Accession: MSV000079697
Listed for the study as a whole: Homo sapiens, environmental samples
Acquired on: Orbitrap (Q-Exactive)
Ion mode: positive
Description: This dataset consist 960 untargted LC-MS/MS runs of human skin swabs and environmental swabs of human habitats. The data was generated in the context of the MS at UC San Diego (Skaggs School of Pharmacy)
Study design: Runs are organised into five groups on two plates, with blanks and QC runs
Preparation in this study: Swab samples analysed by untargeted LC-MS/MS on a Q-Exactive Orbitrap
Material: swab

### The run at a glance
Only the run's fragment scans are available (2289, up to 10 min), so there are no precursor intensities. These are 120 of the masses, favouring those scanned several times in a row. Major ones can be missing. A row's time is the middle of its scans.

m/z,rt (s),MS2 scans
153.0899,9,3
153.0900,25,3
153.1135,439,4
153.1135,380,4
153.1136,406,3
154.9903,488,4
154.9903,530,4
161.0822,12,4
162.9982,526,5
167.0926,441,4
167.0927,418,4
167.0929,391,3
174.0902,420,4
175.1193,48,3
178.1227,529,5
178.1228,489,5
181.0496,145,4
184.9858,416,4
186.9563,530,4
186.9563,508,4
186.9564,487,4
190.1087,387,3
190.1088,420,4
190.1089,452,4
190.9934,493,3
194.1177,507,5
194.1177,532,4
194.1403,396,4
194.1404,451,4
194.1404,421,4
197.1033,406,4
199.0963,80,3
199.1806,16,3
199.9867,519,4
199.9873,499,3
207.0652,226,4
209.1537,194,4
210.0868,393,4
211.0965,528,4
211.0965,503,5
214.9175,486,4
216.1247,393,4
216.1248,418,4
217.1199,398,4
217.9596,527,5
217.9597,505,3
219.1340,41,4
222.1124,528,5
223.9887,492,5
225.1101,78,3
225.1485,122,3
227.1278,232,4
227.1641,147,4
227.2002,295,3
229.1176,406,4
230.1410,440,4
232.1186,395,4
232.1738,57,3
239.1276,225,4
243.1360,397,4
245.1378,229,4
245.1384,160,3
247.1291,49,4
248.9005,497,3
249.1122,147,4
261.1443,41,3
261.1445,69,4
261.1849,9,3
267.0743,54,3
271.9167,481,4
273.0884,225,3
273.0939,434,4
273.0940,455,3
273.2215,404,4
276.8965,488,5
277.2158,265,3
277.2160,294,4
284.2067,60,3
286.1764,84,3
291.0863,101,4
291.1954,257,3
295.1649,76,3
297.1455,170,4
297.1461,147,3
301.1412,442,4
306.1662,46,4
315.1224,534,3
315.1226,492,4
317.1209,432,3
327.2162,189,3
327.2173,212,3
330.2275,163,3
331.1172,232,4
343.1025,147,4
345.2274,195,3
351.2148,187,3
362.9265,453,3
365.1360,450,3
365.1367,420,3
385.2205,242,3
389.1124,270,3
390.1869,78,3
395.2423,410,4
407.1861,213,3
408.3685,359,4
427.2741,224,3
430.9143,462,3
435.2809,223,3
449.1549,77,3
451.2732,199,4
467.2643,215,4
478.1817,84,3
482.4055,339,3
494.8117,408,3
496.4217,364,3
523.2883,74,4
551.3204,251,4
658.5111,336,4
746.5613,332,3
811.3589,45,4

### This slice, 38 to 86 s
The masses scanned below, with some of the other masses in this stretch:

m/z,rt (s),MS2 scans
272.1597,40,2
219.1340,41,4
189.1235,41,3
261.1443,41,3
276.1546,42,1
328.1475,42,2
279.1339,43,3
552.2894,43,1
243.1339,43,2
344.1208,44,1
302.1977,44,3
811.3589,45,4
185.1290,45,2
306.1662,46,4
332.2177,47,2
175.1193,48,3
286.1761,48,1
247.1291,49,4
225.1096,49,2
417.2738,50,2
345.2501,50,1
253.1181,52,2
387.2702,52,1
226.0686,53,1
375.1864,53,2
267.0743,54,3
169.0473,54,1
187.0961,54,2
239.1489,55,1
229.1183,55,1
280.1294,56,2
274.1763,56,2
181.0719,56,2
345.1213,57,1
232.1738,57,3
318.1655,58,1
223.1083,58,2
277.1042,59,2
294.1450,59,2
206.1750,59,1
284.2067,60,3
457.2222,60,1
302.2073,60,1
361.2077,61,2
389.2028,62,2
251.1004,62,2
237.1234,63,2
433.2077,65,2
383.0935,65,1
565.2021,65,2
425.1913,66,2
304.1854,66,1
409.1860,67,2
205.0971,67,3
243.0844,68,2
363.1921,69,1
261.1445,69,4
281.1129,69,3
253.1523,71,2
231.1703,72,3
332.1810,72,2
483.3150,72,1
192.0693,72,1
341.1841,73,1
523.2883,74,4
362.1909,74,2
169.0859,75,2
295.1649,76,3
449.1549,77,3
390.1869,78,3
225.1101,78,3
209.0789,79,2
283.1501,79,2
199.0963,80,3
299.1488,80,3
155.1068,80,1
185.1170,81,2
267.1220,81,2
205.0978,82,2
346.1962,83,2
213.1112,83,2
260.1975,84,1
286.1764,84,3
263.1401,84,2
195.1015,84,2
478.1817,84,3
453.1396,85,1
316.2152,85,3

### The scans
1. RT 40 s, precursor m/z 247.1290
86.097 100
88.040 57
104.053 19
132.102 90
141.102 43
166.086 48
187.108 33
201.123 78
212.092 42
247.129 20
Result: Likely formula C10H18N2O5 ([M+H]+, ion C10H19N2O5+). Estimated probability 0.98. Likely class: Carboxylic acids and derivatives.
Peak formulas, by exact mass:
- 86.097 = C5H12N+
- 88.040 = C3H6NO2+
- 132.102 = C6H14NO2+
- 141.102 = C7H13N2O+
- 166.086 = C9H12NO2+
- 187.108 = C8H15N2O3+ loss of C2H4O2
- 201.123 = C9H17N2O3+ loss of CH2O2
- 212.092 = C10H14NO4+ loss of H2O + NH3
- 247.129 = precursor

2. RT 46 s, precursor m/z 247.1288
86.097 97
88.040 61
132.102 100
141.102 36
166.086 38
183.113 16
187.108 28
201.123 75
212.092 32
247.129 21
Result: Likely formula C10H18N2O5 ([M+H]+, ion C10H19N2O5+). Estimated probability 0.97.
Peak formulas, by exact mass:
- 86.097 = C5H12N+
- 88.040 = C3H6NO2+
- 132.102 = C6H14NO2+
- 141.102 = C7H13N2O+
- 166.086 = C9H12NO2+
- 183.113 = C9H15N2O2+ loss of CH2O2 + H2O
- 187.108 = C8H15N2O3+ loss of C2H4O2
- 201.123 = C9H17N2O3+ loss of CH2O2
- 212.092 = C10H14NO4+ loss of H2O + NH3
- 247.129 = precursor
Chance of each structure for C10H18N2O5 [M+H]+:
- Asp-Ile, CCC(C)C(NC(=O)C(N)CC(=O)O)C(=O)O 0.23
- aspartylleucine, CC(C)CC(NC(=O)C(N)CC(=O)O)C(=O)O 0.15
- not listed 0.62

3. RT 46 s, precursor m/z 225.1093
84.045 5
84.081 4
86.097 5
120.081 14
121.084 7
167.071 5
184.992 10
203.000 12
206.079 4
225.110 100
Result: By mass alone: 120.081 C8H10N+.

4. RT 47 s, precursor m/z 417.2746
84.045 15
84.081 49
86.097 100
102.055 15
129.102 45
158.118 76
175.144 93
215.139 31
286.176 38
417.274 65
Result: By mass alone: 129.102 C6H13N2O+, 102.055 C4H8NO2+, 86.097 C5H12N+, 84.081 C5H10N+, 84.045 C4H6NO+. Candidate ion formulas, none certain: C24H37N2O4+, score 0.45.

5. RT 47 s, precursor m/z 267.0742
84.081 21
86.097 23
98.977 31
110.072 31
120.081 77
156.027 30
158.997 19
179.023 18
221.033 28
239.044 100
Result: Losses from the precursor: C2H4 to 239.044, C2H6O to 221.033. By mass alone: 120.081 C8H10N+, 86.097 C5H12N+, 84.081 C5H10N+.

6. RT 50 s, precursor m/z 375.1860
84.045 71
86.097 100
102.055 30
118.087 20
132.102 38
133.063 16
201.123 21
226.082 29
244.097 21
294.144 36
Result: Likely formula C15H26N4O7 ([M+H]+, ion C15H27N4O7+). Estimated probability 0.95. Likely class: Polypeptides.
Peak formulas, by exact mass:
- 84.045 = C4H6NO+
- 86.097 = C5H12N+
- 102.055 = C4H8NO2+
- 118.087 = C5H12NO2+
- 132.102 = C6H14NO2+
- 133.063 = C7H7N3+•
- 201.123 = C9H17N2O3+
- 226.082 = C9H12N3O4+
- 244.097 = C14H14NO3+
- 294.144 = C14H20N3O4+

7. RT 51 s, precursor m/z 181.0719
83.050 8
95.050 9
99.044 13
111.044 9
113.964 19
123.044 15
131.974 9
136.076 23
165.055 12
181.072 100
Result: Likely formula C7H8N4O2 ([M+H]+, ion C7H9N4O2+).

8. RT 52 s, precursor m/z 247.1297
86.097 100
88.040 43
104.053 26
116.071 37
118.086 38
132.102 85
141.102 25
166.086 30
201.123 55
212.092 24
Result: Likely formula C10H18N2O5 ([M+H]+, ion C10H19N2O5+). Estimated probability 0.99. Likely class: Carboxylic acids and derivatives.
Peak formulas, by exact mass:
- 86.097 = C5H12N+
- 88.040 = C3H6NO2+
- 116.071 = C5H10NO2+
- 118.086 = C5H12NO2+
- 132.102 = C6H14NO2+
- 141.102 = C7H13N2O+
- 166.086 = C9H12NO2+
- 201.123 = C9H17N2O3+ loss of CH2O2
- 212.092 = C10H14NO4+ loss of H2O + NH3

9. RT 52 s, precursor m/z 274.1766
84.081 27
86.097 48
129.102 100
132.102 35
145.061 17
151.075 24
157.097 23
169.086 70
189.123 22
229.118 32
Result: Best ion formula, uncertain: C12H24N3O4+. This ion alone may not settle the call. Estimated probability 0.69.
Peak formulas, by exact mass:
- 84.081 = C5H10N+
- 86.097 = C5H12N+
- 129.102 = C6H13N2O+
- 132.102 = C6H14NO2+
- 145.061 = C5H9N2O3+
- 151.075 = C9H11O2+
- 157.097 = C7H13N2O2+
- 169.086 = C9H13O3+
- 189.123 = C8H17N2O3+ loss of C4H7NO
- 229.118 = C10H17N2O4+ loss of C2H7N

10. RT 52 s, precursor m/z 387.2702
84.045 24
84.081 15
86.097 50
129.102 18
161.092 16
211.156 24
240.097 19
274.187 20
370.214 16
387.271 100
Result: Likely formula C17H34N6O4 ([M+H]+, ion C17H35N6O4+). This scan alone may not settle the call. Estimated probability 0.77.
Peak formulas, by exact mass:
- 84.045 = C4H6NO+
- 84.081 = C5H10N+
- 86.097 = C5H12N+
- 129.102 = C6H13N2O+
- 161.092 = C6H13N2O3+
- 211.156 = C10H19N4O+
- 274.187 = C11H24N5O3+
- 387.271 = precursor

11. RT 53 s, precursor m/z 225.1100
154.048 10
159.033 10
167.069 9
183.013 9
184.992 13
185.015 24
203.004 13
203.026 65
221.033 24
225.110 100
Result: No confident match or formula.

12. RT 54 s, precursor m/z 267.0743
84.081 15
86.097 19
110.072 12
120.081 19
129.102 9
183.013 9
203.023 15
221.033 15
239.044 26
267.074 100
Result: Best ion formula, uncertain: C10H16KN2O4+. This ion alone may not settle the call. Estimated probability 0.76.
Peak formulas, by exact mass:
- 84.081 = C5H10N+
- 86.097 = C5H12N+
- 120.081 = C8H10N+
- 129.102 = C6H13N2O+
- 203.023 = C8H8KN2O2+
- 221.033 = C8H10KN2O3+ loss of C2H6O
- 239.044 = C8H12KN2O4+ loss of C2H4
- 267.074 = precursor

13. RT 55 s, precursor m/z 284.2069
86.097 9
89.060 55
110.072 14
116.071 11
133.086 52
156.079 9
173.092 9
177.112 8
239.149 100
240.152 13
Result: Likely formula C12H26O6 ([M+NH4]+, ion C12H30NO6+). Estimated probability 0.82. Likely class: Organooxygen compounds.
Peak formulas, by exact mass:
- 89.060 = C4H9O2+
- 133.086 = C6H13O3+
- 239.149 = C10H23O6+ loss of C2H7N

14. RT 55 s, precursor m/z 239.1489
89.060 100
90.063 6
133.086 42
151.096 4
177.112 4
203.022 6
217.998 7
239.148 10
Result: [M+H]+ of C10H22O6; best candidate, uncertain: pentaethylene glycol, OCCOCCOCCOCCOCCO. Estimated probability 0.52.
Peak formulas, by exact mass:
- 89.060 = C4H9O2+
- 133.086 = C6H13O3+
- 151.096 = C6H15O4+ loss of C4H8O2
- 177.112 = C8H17O4+ loss of C2H6O2
- 239.148 = precursor
Chance of each structure for C10H22O6 [M+H]+:
- pentaethylene glycol, OCCOCCOCCOCCOCCO 0.52
- not listed 0.48

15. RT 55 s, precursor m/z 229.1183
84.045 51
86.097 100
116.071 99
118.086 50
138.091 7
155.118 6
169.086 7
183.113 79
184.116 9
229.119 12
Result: Formula C10H16N2O4, ion [M+H]+. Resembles Pyroglutamylvaline (CC(C)C(NC(=O)C1CCC(=O)N1)C(=O)O) but not peak for peak; possibly an isomer.
Peak formulas, by exact mass:
- 84.045 = C4H6NO+
- 86.097 = C5H12N+
- 116.071 = C5H10NO2+
- 118.086 = C5H12NO2+
- 138.091 = C8H12NO+ loss of C2H5NO3
- 155.118 = C8H15N2O+ loss of C2H2O3
- 183.113 = C9H15N2O2+ loss of CH2O2
- 229.119 = precursor

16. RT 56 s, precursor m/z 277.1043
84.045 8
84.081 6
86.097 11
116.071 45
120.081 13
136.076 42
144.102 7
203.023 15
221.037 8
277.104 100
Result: Elutes with scan 14, and the two masses fit one molecule, C10H22O6, as [M+H]+ there and [M+K]+ here. Without that clue: By mass alone: 144.102 C7H14NO2+, 120.081 C8H10N+, 116.071 C5H10NO2+, 86.097 C5H12N+, 84.081 C5H10N+, 84.045 C4H6NO+.

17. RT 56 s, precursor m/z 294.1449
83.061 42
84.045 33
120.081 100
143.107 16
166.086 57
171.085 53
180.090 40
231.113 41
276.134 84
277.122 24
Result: Likely formula C14H19N3O4 ([M+H]+, ion C14H20N3O4+). Estimated probability 0.95. Likely class: Carboxylic acids and derivatives.
Peak formulas, by exact mass:
- 83.061 = C4H7N2+
- 84.045 = C4H6NO+
- 120.081 = C8H10N+
- 143.107 = C8H15O2+
- 166.086 = C9H12NO2+
- 231.113 = C13H15N2O2+ loss of CH5NO2
- 276.134 = C14H18N3O3+ loss of H2O
Chance of each structure for C14H19N3O4 [M+H]+:
- Gln-Phe, NC(=O)CCC(N)C(=O)NC(Cc1ccccc1)C(=O)O 0.38
- not listed 0.62

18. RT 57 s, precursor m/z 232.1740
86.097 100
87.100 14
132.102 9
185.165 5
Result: Likely formula C11H22N2O3 ([M+H]+, ion C11H23N2O3+). Estimated probability 0.93. Likely class: Carboxylic acids and derivatives. What was isolated is the M+1 isotope of that ion.

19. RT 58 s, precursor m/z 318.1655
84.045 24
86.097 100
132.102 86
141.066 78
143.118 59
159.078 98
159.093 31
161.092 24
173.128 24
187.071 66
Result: Likely formula C13H23N3O6 ([M+H]+, ion C13H24N3O6+). Estimated probability 0.96.
Peak formulas, by exact mass:
- 84.045 = C4H6NO+
- 86.097 = C5H12N+
- 132.102 = C6H14NO2+
- 141.066 = C6H9N2O2+
- 143.118 = C7H15N2O+
- 159.078 = C9H9N3+•
- 161.092 = C6H13N2O3+
- 173.128 = C8H17N2O2+
- 187.071 = C7H11N2O4+

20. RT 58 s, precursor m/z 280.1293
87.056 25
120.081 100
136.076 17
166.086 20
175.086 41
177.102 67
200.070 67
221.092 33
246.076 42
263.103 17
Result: C13H17N3O4, [M+H]+: asparaginyl-phenylalanine or an isomer (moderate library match). NC(=O)CC(N)C(=O)NC(Cc1ccccc1)C(=O)O.
Peak formulas, by exact mass:
- 87.056 = C3H7N2O+
- 120.081 = C8H10N+
- 166.086 = C9H12NO2+
- 175.086 = C10H11N2O+
- 177.102 = C10H13N2O+
- 200.070 = C12H10NO2+
- 221.092 = C11H13N2O3+ loss of C2H5NO
- 263.103 = C13H15N2O4+ loss of NH3

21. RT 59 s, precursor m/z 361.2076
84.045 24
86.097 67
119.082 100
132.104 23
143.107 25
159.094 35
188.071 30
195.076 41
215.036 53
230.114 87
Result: Likely formula C15H28N4O6 ([M+H]+, ion C15H29N4O6+). Estimated probability 0.96.
Peak formulas, by exact mass:
- 84.045 = C4H6NO+
- 86.097 = C5H12N+
- 119.082 = C4H11N2O2+
- 143.107 = C8H15O2+
- 188.071 = C11H10NO2+
- 195.076 = C9H11N2O3+
- 230.114 = C9H16N3O4+

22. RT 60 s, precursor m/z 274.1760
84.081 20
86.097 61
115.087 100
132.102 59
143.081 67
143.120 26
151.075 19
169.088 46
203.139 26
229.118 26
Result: Likely formula C12H23N3O4 ([M+H]+, ion C12H24N3O4+). Estimated probability 0.96.
Peak formulas, by exact mass:
- 84.081 = C5H10N+
- 86.097 = C5H12N+
- 115.087 = C5H11N2O+
- 132.102 = C6H14NO2+
- 143.081 = C6H11N2O2+
- 151.075 = C9H11O2+
- 203.139 = C9H19N2O3+ loss of C3H5NO
- 229.118 = C10H17N2O4+ loss of C2H7N

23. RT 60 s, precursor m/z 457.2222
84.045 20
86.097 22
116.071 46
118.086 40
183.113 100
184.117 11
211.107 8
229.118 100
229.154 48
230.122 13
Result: By mass alone: 118.086 C5H12NO2+, 116.071 C5H10NO2+, 86.097 C5H12N+, 84.045 C4H6NO+.

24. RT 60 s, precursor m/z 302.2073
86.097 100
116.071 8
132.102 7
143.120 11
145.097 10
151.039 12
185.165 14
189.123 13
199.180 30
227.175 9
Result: Likely formula C14H27N3O4 ([M+H]+, ion C14H28N3O4+). Estimated probability 0.94.
Peak formulas, by exact mass:
- 86.097 = C5H12N+
- 116.071 = C5H10NO2+
- 132.102 = C6H14NO2+
- 145.097 = C6H13N2O2+
- 151.039 = C8H7O3+
- 185.165 = C10H21N2O+
- 189.123 = C8H17N2O3+
- 199.180 = C11H23N2O+
- 227.175 = C12H23N2O2+ loss of C2H5NO2

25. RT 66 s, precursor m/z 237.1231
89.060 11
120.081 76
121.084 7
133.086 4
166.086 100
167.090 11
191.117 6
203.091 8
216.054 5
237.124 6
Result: The ion is C12H17N2O3+. Estimated probability 1.00.
Peak formulas, by exact mass:
- 120.081 = C8H10N+
- 166.086 = C9H12NO2+ loss of C3H5NO
- 191.117 = C11H15N2O+ loss of CH2O2
- 237.124 = precursor
Chance of each structure for C12H16N2O3 [M+H]+:
- Ala-phe, CC(N)C(=O)NC(Cc1ccccc1)C(=O)O 0.29
- 2-(ethylcarbamoylamino)-3-phenylpropanoic acid, CCNC(=O)NC(Cc1ccccc1)C(=O)O 0.08
- beta-Ala-Phe, NCCC(=O)NC(Cc1ccccc1)C(=O)O 0.03
- not listed 0.60

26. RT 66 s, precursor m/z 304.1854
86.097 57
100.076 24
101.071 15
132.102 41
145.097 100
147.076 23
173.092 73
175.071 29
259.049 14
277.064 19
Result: Candidate ion formulas, none certain: C13H26N3O5+, score 0.60. If right, neutral C13H25N3O5, [M+H]+. If C13H26N3O5+: assigned ions: 175.071 C6H11N2O4+, 173.092 C7H13N2O3+, 147.076 C5H11N2O3+, 145.097 C6H13N2O2+, 132.102 C6H14NO2+, 101.071 C4H9N2O+, 100.076 C5H10NO+, 86.097 C5H12N+.

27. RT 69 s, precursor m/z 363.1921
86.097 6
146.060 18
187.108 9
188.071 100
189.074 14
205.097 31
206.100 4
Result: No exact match. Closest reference: Trp-C7:0, CCCCCCC(=O)NC(Cc1c[nH]c2ccccc12)C(=O)O ([M+H]+ 317.1860), shifted by +46.0055 (+CH2O2). Likely C19H26N2O5, observed as [M+H]+. Treat the relationship as a lead only.
Peak formulas, by exact mass:
- 146.060 = C9H8NO+
- 188.071 = C11H10NO2+
- 205.097 = C11H13N2O2+

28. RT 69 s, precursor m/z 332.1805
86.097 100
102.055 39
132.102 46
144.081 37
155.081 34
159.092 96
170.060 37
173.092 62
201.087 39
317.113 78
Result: Likely formula C14H25N3O6 ([M+H]+, ion C14H26N3O6+). Estimated probability 0.98.
Peak formulas, by exact mass:
- 86.097 = C5H12N+
- 102.055 = C4H8NO2+
- 132.102 = C6H14NO2+
- 144.081 = C10H10N+
- 155.081 = C7H11N2O2+
- 159.092 = C10H11N2+
- 170.060 = C11H8NO+
- 173.092 = C7H13N2O3+
- 201.087 = C8H13N2O4+

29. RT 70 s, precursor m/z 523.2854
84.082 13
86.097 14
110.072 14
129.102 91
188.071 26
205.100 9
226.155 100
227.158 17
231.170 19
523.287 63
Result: By mass alone: 86.097 C5H12N+, 84.082 C5H10N+.

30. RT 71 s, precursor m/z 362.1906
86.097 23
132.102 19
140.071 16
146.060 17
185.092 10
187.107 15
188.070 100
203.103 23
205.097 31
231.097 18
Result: Best ion formula, uncertain: C15H28N3O7+. The call may need more than this one scan. Estimated probability 0.55.
Peak formulas, by exact mass:
- 86.097 = C5H12N+
- 132.102 = C6H14NO2+
- 140.071 = C7H10NO2+
- 146.060 = C9H8NO+
- 185.092 = C8H13N2O3+
- 187.107 = C8H15N2O3+
- 188.070 = C11H10NO2+
- 203.103 = C8H15N2O4+
- 231.097 = C9H15N2O5+

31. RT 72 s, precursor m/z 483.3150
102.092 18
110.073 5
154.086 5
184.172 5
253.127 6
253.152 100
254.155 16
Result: Likely H-Ile-Val-OH, CCC(C)C(N)C(=O)NC(C(=O)O)C(C)C or a close isomer (C11H22N2O3, [2M+Na]+). Estimated probability 0.76. Likely class: Carboxylic acids and derivatives. This ion alone may not settle the call.
Peak formulas, by exact mass:
- 102.092 = C5H12NO+
- 154.086 = C8H12NO2+
- 253.127 = C9H18N4NaO3+

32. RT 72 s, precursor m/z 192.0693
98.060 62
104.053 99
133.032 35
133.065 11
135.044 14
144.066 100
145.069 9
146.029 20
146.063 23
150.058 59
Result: Formula C7H13NO3S, ion [M+H]+. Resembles N-acetyl-dl-methionine (OC(=O)C(CCSC)NC(C)=O) but not peak for peak; possibly an isomer. Ambiguous: CCCC(=O)NC(CS)C(=O)O fits too.
Peak formulas, by exact mass:
- 98.060 = C5H8NO+ loss of C2H6O2S
- 104.053 = C4H10NS+ loss of C3H4O3
- 133.032 = C5H9O2S+ loss of C2H5NO
- 144.066 = C6H10NO3+ loss of CH4S
- 146.063 = C6H12NOS+ loss of CH2O2
- 150.058 = C5H12NO2S+ loss of C2H2O

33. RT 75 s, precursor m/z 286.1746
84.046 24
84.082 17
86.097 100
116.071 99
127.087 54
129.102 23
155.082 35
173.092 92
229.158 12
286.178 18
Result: Likely formula C13H23N3O4 ([M+H]+, ion C13H24N3O4+). Estimated probability 0.96.
Peak formulas, by exact mass:
- 86.097 = C5H12N+
- 116.071 = C5H10NO2+
- 127.087 = C6H11N2O+
- 129.102 = C6H13N2O+
- 155.082 = C7H11N2O2+
- 173.092 = C7H13N2O3+
- 286.178 = precursor
Chance of each structure for C13H23N3O4 [M+H]+:
- CC(C)CC(N)C(=O)NCC(=O)N1CCCC1C(=O)O 0.21
- Gly-Leu-Pro, CC(C)CC(NC(=O)CN)C(=O)N1CCCC1C(=O)O 0.12
- Ile-Gly-Pro, CCC(C)C(N)C(=O)NCC(=O)N1CCCC1C(=O)O 0.05
- not listed 0.62

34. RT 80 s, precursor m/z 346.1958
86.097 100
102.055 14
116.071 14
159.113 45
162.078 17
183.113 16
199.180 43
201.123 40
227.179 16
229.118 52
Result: Likely formula C15H27N3O6 ([M+H]+, ion C15H28N3O6+). Estimated probability 0.94.
Peak formulas, by exact mass:
- 86.097 = C5H12N+
- 102.055 = C4H8NO2+
- 116.071 = C5H10NO2+
- 159.113 = C7H15N2O2+
- 162.078 = C9H10N2O+•
- 183.113 = C9H15N2O2+
- 199.180 = C11H23N2O+
- 201.123 = C9H17N2O3+
- 229.118 = C10H17N2O4+
Chance of each structure for C15H27N3O6 [M+H]+:
- Leu-Asp-Val, CC(C)CC(N)C(=O)NC(CC(=O)O)C(=O)NC(C(=O)O)C(C)C 0.16
- Ile-Asp-Val, CCC(C)C(N)C(=O)NC(CC(=O)O)C(=O)NC(C(=O)O)C(C)C 0.06
- Glu-Val-Val, CC(C)C(NC(=O)C(NC(=O)C(N)CCC(=O)O)C(C)C)C(=O)O 0.05
- Asp-Leu-Val, CC(C)CC(NC(=O)C(N)CC(=O)O)C(=O)NC(C(=O)O)C(C)C 0.04
- not listed 0.69

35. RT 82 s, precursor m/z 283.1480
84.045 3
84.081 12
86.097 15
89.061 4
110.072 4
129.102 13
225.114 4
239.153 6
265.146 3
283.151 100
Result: By mass alone: 129.102 C6H13N2O+, 86.097 C5H12N+, 84.081 C5H10N+, 84.045 C4H6NO+.

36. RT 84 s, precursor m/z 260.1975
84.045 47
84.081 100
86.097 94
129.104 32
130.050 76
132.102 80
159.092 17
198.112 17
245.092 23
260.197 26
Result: Likely formula C12H25N3O3 ([M+H]+, ion C12H26N3O3+). Estimated probability 0.93. Likely class: Carboxylic acids and derivatives.
Peak formulas, by exact mass:
- 84.045 = C4H6NO+
- 84.081 = C5H10N+
- 86.097 = C5H12N+
- 130.050 = C5H8NO3+
- 132.102 = C6H14NO2+
- 260.197 = precursor

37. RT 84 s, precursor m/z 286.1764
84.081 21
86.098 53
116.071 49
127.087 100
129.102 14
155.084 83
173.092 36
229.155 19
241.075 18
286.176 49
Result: Likely formula C13H23N3O4 ([M+H]+, ion C13H24N3O4+). This scan alone may not settle the call. Estimated probability 0.90.
Peak formulas, by exact mass:
- 84.081 = C5H10N+
- 116.071 = C5H10NO2+
- 127.087 = C6H11N2O+
- 129.102 = C6H13N2O+
- 173.092 = C7H13N2O3+
- 229.155 = C11H21N2O3+ loss of C2H3NO
- 286.176 = precursor

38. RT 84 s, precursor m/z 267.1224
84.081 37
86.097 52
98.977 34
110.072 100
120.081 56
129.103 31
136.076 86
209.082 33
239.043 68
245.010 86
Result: By mass alone: 136.076 C8H10NO+, 129.103 C6H13N2O+, 120.081 C8H10N+, 86.097 C5H12N+, 84.081 C5H10N+.

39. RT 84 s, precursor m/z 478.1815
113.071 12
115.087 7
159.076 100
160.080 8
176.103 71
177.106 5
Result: By mass alone: 159.076 C6H11N2O3+, 115.087 C5H11N2O+, 113.071 C5H9N2O+.

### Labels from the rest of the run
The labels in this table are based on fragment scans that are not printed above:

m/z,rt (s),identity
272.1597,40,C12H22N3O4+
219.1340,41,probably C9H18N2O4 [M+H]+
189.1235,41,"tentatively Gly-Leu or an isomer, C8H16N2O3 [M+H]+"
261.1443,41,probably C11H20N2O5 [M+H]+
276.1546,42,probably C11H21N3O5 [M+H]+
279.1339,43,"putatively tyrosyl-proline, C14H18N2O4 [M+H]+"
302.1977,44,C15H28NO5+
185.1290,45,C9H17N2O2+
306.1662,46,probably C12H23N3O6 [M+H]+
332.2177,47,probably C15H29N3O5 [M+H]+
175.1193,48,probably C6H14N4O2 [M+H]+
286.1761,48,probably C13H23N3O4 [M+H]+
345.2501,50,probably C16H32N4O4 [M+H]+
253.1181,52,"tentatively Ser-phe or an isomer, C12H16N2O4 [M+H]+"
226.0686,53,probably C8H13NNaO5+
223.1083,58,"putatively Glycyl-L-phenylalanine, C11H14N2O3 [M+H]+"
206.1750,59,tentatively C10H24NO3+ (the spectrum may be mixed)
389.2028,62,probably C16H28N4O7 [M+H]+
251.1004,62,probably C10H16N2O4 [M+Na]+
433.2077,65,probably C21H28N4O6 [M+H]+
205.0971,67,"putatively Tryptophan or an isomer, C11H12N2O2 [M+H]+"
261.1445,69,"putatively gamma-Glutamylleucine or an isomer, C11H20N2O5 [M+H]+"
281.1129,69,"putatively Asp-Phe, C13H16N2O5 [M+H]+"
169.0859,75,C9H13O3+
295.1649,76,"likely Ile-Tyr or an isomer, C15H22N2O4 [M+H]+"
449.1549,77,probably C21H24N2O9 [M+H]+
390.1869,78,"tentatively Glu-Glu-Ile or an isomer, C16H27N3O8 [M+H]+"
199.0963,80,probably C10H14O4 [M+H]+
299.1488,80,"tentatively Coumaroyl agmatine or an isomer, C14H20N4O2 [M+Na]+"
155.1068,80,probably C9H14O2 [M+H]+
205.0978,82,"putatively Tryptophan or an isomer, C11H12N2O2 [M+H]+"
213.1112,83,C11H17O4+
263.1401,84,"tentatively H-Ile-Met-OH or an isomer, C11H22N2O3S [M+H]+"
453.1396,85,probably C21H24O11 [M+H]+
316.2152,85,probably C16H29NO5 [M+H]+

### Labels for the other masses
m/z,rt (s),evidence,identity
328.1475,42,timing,probably [M+Na]+ of the molecule that gives 306.1662 (C12H23N3O6)
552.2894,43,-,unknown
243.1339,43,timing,probably [M+H-H2O]+ of the molecule that gives 261.1443 (C11H20N2O5)
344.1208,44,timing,probably [M+K]+ of the molecule that gives 306.1662 (C12H23N3O6)
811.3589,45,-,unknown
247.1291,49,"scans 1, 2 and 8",probably C10H18N2O5 [M+H]+
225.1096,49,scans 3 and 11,unknown
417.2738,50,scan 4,unknown
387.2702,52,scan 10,probably C17H34N6O4 [M+H]+
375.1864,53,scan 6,probably C15H26N4O7 [M+H]+
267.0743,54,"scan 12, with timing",probably [M+K]+ of the molecule that gives 229.1183 (tentatively Pyroglutamylvaline or an isomer)
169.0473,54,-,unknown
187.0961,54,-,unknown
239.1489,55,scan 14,"tentatively pentaethylene glycol, C10H22O6 [M+H]+, usually a lab contaminant"
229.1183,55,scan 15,"tentatively Pyroglutamylvaline or an isomer, C10H16N2O4 [M+H]+"
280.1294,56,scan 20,"tentatively asparaginyl-phenylalanine or an isomer, C13H17N3O4 [M+H]+"
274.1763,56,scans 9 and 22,probably C12H23N3O4 [M+H]+
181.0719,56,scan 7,probably C7H8N4O2 [M+H]+
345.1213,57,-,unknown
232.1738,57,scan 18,perhaps an isotope peak of C11H23N2O3+
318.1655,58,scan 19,probably C13H23N3O6 [M+H]+
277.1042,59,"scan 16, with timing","probably [M+K]+ of the molecule that gives 239.1489 (tentatively pentaethylene glycol), usually a lab contaminant"
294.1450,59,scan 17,probably C14H19N3O4 [M+H]+
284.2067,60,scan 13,probably C12H26O6 [M+NH4]+
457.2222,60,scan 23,unknown
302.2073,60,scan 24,probably C14H27N3O4 [M+H]+
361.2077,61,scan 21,probably C15H28N4O6 [M+H]+
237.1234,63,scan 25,C12H17N2O3+
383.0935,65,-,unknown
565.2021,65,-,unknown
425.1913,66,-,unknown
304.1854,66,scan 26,unknown
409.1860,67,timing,probably [2M+H]+ of the molecule that gives 205.0971 (putatively Tryptophan or an isomer)
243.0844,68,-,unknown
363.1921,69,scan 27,probably C19H26N2O5 [M+H]+
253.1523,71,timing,probably [M+Na]+ of the molecule that gives 483.3150 (likely H-Ile-Val-OH or an isomer)
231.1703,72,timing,probably [M+H]+ of the molecule that gives 483.3150 (likely H-Ile-Val-OH or an isomer)
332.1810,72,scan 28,probably C14H25N3O6 [M+H]+
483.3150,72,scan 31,"likely H-Ile-Val-OH or an isomer, C11H22N2O3 [2M+Na]+"
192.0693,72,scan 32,"tentatively N-acetyl-dl-methionine or an isomer, C7H13NO3S [M+H]+"
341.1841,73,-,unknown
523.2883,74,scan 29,unknown
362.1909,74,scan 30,tentatively C15H28N3O7+
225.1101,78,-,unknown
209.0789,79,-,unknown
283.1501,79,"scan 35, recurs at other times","unknown (perhaps background, or a peak's tail)"
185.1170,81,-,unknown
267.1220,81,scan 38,unknown
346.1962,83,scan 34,probably C15H27N3O6 [M+H]+
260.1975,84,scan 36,probably C12H25N3O3 [M+H]+
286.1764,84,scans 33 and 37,probably C13H23N3O4 [M+H]+
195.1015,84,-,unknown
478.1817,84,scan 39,unknown

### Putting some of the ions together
- At 41 s, 2 masses probably come from one molecule, C11H20N2O5: 261.1443 [M+H]+ and 243.1339 [M+H-H2O]+.
- At 46 s, 3 masses probably come from one molecule, C12H23N3O6: 306.1662 [M+H]+, 328.1475 [M+Na]+ and 344.1208 [M+K]+.
- At 55 s, 2 masses probably come from one molecule, tentatively pentaethylene glycol (C10H22O6), usually a lab contaminant: 239.1489 [M+H]+ and 277.1042 [M+K]+.
- At 55 s, 2 masses probably come from one molecule, tentatively Pyroglutamylvaline or an isomer (C10H16N2O4): 229.1183 [M+H]+ and 267.0743 [M+K]+.
- At 67 s, 2 masses probably come from one molecule, putatively Tryptophan or an isomer (C11H12N2O2): 205.0971 [M+H]+ and 409.1860 [2M+H]+.
- At 72 s, 3 masses probably come from one molecule, likely H-Ile-Val-OH or an isomer (C11H22N2O3): 483.3150 [2M+Na]+, 231.1703 [M+H]+ and 253.1523 [M+Na]+.